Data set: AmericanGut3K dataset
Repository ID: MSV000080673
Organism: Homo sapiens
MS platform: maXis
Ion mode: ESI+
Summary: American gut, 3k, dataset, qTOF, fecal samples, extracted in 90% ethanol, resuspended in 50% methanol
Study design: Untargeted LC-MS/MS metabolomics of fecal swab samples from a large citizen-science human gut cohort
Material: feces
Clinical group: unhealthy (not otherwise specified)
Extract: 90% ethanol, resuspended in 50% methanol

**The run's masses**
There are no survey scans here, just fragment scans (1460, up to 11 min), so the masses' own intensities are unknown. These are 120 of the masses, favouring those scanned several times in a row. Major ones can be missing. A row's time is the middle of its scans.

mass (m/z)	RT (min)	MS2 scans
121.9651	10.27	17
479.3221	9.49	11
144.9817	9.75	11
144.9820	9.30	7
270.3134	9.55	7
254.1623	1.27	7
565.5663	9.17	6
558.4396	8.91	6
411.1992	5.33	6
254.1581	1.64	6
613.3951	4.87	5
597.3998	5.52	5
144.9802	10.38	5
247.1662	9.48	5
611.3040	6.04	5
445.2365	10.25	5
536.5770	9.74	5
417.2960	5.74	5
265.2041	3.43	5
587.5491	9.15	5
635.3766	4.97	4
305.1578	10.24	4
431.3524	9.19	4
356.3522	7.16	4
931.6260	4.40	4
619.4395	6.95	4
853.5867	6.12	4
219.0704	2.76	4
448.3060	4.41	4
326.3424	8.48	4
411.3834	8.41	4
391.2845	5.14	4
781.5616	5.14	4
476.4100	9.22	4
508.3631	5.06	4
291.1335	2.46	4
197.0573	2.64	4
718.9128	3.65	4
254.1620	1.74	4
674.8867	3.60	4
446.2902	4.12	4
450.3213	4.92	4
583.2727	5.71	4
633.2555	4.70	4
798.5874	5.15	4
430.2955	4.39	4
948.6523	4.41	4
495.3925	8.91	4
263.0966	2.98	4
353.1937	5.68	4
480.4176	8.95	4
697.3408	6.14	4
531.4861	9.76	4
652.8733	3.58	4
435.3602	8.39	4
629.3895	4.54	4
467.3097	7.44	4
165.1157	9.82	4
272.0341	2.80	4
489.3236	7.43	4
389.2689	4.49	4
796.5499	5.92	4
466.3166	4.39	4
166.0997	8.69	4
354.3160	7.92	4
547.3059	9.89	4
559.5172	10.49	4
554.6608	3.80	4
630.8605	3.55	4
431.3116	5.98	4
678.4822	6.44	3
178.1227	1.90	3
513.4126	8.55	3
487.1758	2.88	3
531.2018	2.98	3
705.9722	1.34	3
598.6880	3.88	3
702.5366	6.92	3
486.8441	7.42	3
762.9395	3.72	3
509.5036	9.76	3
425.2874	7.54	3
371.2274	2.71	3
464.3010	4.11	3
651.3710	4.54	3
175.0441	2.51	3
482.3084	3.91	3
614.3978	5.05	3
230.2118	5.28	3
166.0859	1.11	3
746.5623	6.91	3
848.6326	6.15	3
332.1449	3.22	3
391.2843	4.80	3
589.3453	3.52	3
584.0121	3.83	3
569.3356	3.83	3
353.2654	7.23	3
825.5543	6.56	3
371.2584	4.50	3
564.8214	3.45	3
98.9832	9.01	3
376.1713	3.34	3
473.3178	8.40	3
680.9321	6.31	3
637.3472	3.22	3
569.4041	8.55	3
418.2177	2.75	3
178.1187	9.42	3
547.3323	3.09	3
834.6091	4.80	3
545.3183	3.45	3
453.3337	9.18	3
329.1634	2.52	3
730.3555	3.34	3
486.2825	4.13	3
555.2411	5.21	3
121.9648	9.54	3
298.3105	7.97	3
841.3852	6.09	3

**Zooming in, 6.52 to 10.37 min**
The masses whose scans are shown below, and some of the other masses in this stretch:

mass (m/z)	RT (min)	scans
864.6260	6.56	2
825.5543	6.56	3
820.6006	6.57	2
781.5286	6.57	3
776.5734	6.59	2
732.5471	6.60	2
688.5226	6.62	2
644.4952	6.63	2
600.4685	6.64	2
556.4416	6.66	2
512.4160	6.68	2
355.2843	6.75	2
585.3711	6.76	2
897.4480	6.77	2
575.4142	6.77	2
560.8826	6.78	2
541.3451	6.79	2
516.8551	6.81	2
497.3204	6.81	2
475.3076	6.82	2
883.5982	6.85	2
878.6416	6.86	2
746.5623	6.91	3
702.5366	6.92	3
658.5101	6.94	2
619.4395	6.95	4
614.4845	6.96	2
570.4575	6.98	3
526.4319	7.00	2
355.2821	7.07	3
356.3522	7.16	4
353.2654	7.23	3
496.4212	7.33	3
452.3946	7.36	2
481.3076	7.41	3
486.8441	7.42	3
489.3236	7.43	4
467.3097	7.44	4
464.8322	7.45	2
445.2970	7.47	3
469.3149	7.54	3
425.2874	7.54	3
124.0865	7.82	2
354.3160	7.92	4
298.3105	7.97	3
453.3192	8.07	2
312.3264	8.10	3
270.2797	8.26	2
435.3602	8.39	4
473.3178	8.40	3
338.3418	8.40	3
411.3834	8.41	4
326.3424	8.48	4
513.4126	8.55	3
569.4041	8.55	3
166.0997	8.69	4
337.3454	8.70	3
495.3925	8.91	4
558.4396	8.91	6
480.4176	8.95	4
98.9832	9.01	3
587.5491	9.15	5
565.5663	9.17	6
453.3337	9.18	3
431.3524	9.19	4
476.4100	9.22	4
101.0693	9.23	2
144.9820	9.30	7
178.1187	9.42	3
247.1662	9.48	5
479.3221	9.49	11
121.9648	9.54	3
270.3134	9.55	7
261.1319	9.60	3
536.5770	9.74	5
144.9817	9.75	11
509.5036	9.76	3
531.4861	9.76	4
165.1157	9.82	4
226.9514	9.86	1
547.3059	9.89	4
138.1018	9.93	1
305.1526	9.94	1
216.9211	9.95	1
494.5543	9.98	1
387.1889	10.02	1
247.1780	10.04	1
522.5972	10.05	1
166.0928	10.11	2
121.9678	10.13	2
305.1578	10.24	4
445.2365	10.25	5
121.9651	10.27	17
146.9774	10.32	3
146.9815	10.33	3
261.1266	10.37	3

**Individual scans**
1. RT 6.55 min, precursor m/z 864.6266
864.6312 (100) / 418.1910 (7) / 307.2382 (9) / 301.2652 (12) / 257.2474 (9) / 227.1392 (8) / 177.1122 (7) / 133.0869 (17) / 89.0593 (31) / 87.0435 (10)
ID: Fragments with one fitting formula: 89.0593 C4H9O2+, 87.0435 C4H7O2+. Commonly read as 89.0593 (polyethylene glycol unit), though other structures fit.

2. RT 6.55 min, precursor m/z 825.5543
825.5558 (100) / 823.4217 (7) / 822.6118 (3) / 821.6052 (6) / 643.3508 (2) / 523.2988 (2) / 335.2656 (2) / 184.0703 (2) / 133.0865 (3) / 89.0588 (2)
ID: Ion formula probably C40H82NaO15+. This ion alone may not settle the call.

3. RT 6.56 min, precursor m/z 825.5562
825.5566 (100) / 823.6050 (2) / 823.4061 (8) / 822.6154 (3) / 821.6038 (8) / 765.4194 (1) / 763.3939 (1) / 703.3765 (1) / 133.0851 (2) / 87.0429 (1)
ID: Ion formula probably C40H82NaO15+. This ion alone may not settle the call.

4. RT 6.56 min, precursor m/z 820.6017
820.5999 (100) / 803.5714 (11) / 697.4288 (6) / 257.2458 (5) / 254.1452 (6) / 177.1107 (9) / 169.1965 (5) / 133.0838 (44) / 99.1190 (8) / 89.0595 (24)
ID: Ion C40H86NO15+, likely [M+NH4]+ of C40H82O15; structure open.

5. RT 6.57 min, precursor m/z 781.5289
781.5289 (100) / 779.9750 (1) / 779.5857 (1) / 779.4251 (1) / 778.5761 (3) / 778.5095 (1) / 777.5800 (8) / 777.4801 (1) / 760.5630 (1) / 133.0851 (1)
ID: Ion formula probably C38H78NaO14+. This ion alone may not settle the call.

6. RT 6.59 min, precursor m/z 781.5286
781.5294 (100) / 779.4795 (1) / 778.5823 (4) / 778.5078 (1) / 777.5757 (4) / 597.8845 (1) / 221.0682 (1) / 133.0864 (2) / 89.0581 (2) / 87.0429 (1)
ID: Ion formula probably C38H78NaO14+. This ion alone may not settle the call.

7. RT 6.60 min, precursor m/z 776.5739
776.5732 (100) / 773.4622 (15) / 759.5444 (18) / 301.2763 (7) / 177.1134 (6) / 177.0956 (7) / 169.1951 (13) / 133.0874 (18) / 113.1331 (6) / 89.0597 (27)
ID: Ion formula probably C38H82NO14+.
Peaks: 776.5732 precursor | 759.5444 C38H79O14+ (NH3 lost) | 301.2763 C21H35N+• | 169.1951 C12H25+ | 113.1331 C8H17+ | 89.0597 C4H9O2+

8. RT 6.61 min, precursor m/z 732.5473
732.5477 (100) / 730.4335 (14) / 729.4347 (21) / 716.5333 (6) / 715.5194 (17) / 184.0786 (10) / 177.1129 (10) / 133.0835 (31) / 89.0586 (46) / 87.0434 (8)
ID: Ion C36H78NO13+, likely [M+NH4]+ of C36H74O13; structure open.

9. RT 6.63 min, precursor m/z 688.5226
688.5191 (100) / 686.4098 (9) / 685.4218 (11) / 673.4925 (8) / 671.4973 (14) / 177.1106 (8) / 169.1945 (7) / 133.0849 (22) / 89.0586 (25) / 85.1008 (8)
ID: Ion C34H74NO12+, likely [M+NH4]+ of C34H70O12; structure open. Class: Organooxygen compounds.
Peaks: 688.5191 precursor | 169.1945 C12H25+ | 133.0849 C6H13O3+ | 89.0586 C4H9O2+ | 85.1008 C6H13+
Candidates for C34H70O12 [M+NH4]+, with the chance of each: CCCCCCCCCCCCOCCOCCOCCOCCOCCOCCOCCOCCOCCOCCOCCO (0.21) | other (0.79)

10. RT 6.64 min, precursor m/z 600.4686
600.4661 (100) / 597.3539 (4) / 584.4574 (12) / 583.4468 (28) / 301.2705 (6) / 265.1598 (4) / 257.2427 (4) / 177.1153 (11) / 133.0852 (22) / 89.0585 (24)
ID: Ion formula C30H66NO10+; adduct and structure open. Class: Organooxygen compounds.
Peaks: 600.4661 precursor | 265.1598 C19H21O+ | 133.0852 C6H13O3+ | 89.0585 C4H9O2+

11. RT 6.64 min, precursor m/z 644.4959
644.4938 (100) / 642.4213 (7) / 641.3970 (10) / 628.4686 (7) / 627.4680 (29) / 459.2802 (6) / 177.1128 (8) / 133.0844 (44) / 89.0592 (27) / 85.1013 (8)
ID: Ion formula probably C32H70NO11+.

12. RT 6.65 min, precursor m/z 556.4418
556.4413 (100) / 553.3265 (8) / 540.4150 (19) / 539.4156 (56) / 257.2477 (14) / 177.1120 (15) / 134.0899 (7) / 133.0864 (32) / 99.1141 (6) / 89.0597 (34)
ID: Tentatively Octaethylene glycol monododecyl ether, CCCCCCCCCCCCOCCOCCOCCOCCOCCOCCOCCOCCO or a related isomer (C28H58O9, [M+NH4]+).
Peaks: 556.4413 precursor | 539.4156 C28H59O9+ (NH3 lost) | 257.2477 C16H33O2+ | 133.0864 C6H13O3+ | 89.0597 C4H9O2+

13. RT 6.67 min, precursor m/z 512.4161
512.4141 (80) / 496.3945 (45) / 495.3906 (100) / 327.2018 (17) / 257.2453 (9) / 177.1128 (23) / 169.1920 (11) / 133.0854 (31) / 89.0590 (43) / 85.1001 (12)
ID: Tentatively Dodecylheptaglycol, CCCCCCCCCCCCOCCOCCOCCOCCOCCOCCOCCO or a related isomer (C26H54O8, [M+NH4]+). Class: Organooxygen compounds.
Peaks: 512.4141 precursor | 495.3906 C26H55O8+ (NH3 lost) | 327.2018 C14H31O8+ | 257.2453 C16H33O2+ | 133.0854 C6H13O3+ | 89.0590 C4H9O2+ | 85.1001 C6H13+

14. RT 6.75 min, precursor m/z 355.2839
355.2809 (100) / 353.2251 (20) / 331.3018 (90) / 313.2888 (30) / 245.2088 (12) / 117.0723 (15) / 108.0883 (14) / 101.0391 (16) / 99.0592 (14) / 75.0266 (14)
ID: Ion formula C21H39O4+; adduct and structure open. This scan alone may not settle the call. Some main peaks are unassigned, so the spectrum may be mixed.

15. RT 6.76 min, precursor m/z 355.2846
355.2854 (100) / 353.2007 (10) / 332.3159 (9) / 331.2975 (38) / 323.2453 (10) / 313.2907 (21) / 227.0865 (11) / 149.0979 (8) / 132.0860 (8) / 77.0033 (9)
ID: Ion formula C21H39O4+; adduct and structure open. This scan alone may not settle the call.

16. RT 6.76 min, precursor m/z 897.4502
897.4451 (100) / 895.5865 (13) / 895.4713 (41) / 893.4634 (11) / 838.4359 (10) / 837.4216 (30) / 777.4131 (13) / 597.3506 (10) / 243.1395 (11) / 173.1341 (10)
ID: Ion formula probably C43H70NaO18+. This scan alone may not settle the call.

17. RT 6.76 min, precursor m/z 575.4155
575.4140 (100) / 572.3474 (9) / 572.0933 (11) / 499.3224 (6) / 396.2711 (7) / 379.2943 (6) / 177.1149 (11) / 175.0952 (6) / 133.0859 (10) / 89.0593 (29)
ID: Fragments with one fitting formula: 133.0859 C6H13O3+, 89.0593 C4H9O2+. Commonly read as 133.0859 (polyethylene glycol unit), 89.0593 (polyethylene glycol unit), though other structures fit.

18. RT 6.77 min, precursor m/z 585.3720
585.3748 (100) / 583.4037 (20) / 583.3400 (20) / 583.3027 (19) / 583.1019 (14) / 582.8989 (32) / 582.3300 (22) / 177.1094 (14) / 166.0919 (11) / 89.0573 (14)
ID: No annotation.

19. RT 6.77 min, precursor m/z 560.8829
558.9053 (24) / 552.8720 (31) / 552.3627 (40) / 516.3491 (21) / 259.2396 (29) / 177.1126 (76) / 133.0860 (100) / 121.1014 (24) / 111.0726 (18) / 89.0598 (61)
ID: Fragments with one fitting formula: 133.0860 C6H13O3+, 121.1014 C9H13+, 89.0598 C4H9O2+. Commonly read as 133.0860 (polyethylene glycol unit), 89.0598 (polyethylene glycol unit), though other structures fit.

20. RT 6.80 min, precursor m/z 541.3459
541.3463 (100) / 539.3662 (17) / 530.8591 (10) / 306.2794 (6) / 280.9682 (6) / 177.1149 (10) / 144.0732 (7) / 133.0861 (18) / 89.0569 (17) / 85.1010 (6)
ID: Fragments with one fitting formula: 133.0861 C6H13O3+, 85.1010 C6H13+. Commonly read as 133.0861 (polyethylene glycol unit), though other structures fit.

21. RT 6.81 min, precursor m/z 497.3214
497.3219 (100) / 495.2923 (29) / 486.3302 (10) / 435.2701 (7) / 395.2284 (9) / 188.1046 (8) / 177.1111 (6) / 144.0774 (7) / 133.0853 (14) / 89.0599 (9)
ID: Fragments with one fitting formula: 89.0599 C4H9O2+. Commonly read as 89.0599 (polyethylene glycol unit), though other structures fit.

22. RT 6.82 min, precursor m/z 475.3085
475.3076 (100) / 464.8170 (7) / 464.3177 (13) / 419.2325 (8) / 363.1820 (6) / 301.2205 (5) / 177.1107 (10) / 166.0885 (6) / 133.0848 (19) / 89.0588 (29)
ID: Ion formula probably C25H47O6S+.
Peaks: 475.3076 precursor | 363.1820 C17H31O6S+ | 301.2205 C17H33O2S+
Candidates for C25H50O8S [M+H-2H2O]+, with the chance of each: CC(=O)SCCCCCCCCCCCOCCOCCOCCOCCOCCOCCO (0.13) | other (0.87)

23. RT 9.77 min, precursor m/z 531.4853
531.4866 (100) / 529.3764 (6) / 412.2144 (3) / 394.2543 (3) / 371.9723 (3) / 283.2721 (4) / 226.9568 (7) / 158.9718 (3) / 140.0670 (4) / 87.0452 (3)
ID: Ion formula probably C32H64N2NaO2+. This ion alone may not settle the call.

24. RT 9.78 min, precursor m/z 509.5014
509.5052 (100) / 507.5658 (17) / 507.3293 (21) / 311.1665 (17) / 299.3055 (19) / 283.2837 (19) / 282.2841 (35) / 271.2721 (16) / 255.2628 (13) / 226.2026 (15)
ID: Ion formula probably C32H65N2O2+. This scan alone may not settle the call.

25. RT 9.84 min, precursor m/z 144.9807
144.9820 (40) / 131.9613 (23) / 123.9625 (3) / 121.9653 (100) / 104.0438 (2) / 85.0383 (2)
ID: Reads as inorganic or metal-containing ion.

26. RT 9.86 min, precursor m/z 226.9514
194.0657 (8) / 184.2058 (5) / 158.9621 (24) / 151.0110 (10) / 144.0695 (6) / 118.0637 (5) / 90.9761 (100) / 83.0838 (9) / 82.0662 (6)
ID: Reads as salt cluster ion.

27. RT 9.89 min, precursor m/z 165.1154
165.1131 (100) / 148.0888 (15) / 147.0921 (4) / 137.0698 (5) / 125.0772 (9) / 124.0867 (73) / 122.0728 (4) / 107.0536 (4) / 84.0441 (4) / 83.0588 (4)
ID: Mass differences fit NH3 to 148.0888.

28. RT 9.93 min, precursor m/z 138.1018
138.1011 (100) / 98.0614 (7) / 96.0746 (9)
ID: Ion formula probably C7H12N3+. This scan alone may not settle the call.

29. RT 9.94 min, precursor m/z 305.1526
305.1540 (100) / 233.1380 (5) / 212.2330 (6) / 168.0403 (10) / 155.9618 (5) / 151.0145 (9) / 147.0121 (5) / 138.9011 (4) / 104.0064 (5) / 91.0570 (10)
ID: Ion formula probably C16H22ClN4+. This scan alone may not settle the call.

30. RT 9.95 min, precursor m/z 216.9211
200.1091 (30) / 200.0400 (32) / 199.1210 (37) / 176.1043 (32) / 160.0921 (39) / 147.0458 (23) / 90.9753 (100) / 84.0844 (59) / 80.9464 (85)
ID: Reads as salt cluster ion (C2H2O4ClNa4+). This scan alone may not settle the call.

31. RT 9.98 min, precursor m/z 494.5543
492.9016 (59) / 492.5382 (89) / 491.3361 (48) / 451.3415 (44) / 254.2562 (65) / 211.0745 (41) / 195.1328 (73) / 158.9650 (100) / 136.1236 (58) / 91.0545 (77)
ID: Fragments with one fitting formula: 91.0545 C7H7+. Commonly read as 91.0545 (benzyl or tropylium), though other structures fit.

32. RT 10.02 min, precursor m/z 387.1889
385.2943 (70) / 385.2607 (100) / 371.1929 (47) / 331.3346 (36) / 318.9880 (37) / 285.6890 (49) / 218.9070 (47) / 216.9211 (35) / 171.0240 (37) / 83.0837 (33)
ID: Ion formula probably C21H27N2O5+. This scan alone may not settle the call.

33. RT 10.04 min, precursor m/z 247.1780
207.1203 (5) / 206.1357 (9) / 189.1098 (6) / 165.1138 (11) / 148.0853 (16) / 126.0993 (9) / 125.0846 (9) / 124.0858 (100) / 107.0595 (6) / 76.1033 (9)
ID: Fragments with one fitting formula: 107.0595 C6H7N2+.

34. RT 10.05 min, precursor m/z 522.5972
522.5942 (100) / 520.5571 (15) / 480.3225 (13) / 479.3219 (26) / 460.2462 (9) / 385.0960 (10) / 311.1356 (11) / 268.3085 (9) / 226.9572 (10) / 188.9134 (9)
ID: Ion formula probably C36H76N+.

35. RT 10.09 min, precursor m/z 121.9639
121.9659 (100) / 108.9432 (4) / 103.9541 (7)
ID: Reads as inorganic or metal-containing ion.

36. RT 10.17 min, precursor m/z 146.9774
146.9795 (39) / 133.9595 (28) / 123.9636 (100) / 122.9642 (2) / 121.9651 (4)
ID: Reads as inorganic or metal-containing ion.

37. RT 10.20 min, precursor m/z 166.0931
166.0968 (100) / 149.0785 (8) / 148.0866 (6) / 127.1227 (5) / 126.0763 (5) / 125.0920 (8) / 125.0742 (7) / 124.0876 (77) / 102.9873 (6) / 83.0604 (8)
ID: Fragments with one fitting formula: 83.0604 C4H7N2+.

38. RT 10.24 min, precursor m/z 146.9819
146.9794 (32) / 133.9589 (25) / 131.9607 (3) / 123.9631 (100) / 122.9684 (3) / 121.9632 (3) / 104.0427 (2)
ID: Reads as inorganic or metal-containing ion.

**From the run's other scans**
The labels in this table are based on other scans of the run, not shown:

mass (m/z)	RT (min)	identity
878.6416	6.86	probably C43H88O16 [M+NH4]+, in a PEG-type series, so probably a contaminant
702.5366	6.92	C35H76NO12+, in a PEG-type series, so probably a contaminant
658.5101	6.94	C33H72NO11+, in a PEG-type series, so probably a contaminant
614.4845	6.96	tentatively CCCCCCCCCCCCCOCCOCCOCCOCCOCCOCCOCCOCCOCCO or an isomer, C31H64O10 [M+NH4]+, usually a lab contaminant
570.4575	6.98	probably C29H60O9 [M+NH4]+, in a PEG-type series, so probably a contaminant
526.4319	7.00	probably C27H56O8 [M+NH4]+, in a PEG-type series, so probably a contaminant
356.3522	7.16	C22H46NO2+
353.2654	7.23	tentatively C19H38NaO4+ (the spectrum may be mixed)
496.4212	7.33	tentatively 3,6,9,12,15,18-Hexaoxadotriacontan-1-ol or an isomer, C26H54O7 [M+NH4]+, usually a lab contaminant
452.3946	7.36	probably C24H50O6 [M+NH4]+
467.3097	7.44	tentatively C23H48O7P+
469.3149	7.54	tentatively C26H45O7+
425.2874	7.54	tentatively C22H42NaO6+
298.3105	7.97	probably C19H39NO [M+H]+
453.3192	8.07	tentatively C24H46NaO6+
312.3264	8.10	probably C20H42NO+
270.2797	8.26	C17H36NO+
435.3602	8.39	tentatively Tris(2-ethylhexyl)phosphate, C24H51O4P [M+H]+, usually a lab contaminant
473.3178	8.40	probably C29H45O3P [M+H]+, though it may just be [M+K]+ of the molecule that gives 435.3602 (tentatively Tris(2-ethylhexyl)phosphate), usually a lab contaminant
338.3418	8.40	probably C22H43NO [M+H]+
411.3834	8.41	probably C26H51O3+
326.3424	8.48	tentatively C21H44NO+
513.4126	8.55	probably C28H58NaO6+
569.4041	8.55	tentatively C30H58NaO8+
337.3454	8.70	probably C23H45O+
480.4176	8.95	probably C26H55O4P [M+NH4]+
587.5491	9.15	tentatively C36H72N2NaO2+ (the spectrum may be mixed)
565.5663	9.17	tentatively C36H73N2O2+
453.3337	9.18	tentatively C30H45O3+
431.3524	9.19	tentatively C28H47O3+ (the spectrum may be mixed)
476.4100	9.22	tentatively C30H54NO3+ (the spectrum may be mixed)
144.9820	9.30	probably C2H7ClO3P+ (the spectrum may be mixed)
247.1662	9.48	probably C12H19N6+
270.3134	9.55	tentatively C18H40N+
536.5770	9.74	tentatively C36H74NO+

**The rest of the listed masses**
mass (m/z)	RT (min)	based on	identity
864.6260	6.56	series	likely an ethoxylated polymer, in a series with steps of C2H4O
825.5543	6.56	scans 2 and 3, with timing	probably [M+Na]+ of the molecule that gives 820.6006 (C40H82O15), in a PEG-type series, so probably a contaminant
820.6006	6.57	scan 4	probably C40H82O15 [M+NH4]+, in a PEG-type series, so probably a contaminant
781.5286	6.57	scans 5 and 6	tentatively C38H78NaO14+
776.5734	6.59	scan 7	tentatively C38H82NO14+, in a PEG-type series, so probably a contaminant
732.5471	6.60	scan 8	probably C36H74O13 [M+NH4]+, in a PEG-type series, so probably a contaminant
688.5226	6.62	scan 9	probably C34H70O12 [M+NH4]+, in a PEG-type series, so probably a contaminant
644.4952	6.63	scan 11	tentatively C32H70NO11+, in a PEG-type series, so probably a contaminant
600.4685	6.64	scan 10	C30H66NO10+, in a PEG-type series, so probably a contaminant
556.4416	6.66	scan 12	tentatively Octaethylene glycol monododecyl ether or an isomer, C28H58O9 [M+NH4]+, usually a lab contaminant
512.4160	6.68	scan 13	tentatively Dodecylheptaglycol or an isomer, C26H54O8 [M+NH4]+, usually a lab contaminant
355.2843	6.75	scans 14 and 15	probably C21H39O4+ (the spectrum may be mixed)
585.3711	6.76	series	likely an ethoxylated polymer, in a series with steps of C2H4O
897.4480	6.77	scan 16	tentatively C43H70NaO18+
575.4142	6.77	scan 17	no label
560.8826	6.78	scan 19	no label
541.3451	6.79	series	likely an ethoxylated polymer, in a series with steps of C2H4O
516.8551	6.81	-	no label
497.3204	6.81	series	likely an ethoxylated polymer, in a series with steps of C2H4O
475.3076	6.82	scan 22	tentatively C25H47O6S+, in a PEG-type series, so probably a contaminant
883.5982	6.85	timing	probably [M+Na]+ of the molecule that gives 878.6416 (C43H88O16), in a PEG-type series, so probably a contaminant
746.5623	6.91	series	likely an ethoxylated polymer, in a series with steps of C2H4O
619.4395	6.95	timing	probably [M+Na]+ of the molecule that gives 614.4845 (tentatively CCCCCCCCCCCCCOCCOCCOCCOCCOCCOCCOCCOCCOCCO or an isomer), usually a lab contaminant
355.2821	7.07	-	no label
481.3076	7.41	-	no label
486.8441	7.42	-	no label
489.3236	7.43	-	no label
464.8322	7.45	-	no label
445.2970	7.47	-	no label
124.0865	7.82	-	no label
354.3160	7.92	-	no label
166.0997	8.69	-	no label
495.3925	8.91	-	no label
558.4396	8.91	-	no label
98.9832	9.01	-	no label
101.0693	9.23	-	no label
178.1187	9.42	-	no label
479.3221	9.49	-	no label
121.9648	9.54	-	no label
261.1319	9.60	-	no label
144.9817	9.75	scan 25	probably an inorganic or metal-containing ion
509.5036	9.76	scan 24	tentatively C32H65N2O2+
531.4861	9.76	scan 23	tentatively C32H64N2NaO2+
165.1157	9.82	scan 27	no label
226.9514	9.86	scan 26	probably a salt cluster ion
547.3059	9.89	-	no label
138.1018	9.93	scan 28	tentatively C7H12N3+
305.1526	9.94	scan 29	tentatively C16H22ClN4+
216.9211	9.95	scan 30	probably a salt cluster ion
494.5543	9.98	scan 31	no label
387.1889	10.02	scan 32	tentatively C21H27N2O5+
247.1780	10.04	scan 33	no label
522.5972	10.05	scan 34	tentatively C36H76N+
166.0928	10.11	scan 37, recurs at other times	no label (perhaps background, or a peak's tail)
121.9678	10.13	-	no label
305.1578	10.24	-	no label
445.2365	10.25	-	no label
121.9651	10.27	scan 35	probably an inorganic or metal-containing ion
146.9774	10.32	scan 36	probably an inorganic or metal-containing ion
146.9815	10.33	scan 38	probably an inorganic or metal-containing ion
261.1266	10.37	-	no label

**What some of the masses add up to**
- At 6.57 min, 2 masses probably come from one molecule, C40H82O15, in a PEG-type series, so probably a contaminant: 820.6006 [M+NH4]+ and 825.5543 [M+Na]+.
- At 6.86 min, 2 masses probably come from one molecule, C43H88O16, in a PEG-type series, so probably a contaminant: 878.6416 [M+NH4]+ and 883.5982 [M+Na]+.
- At 6.96 min, 2 masses probably come from one molecule, tentatively CCCCCCCCCCCCCOCCOCCOCCOCCOCCOCCOCCOCCOCCO or an isomer (C31H64O10), usually a lab contaminant: 614.4845 [M+NH4]+ and 619.4395 [M+Na]+.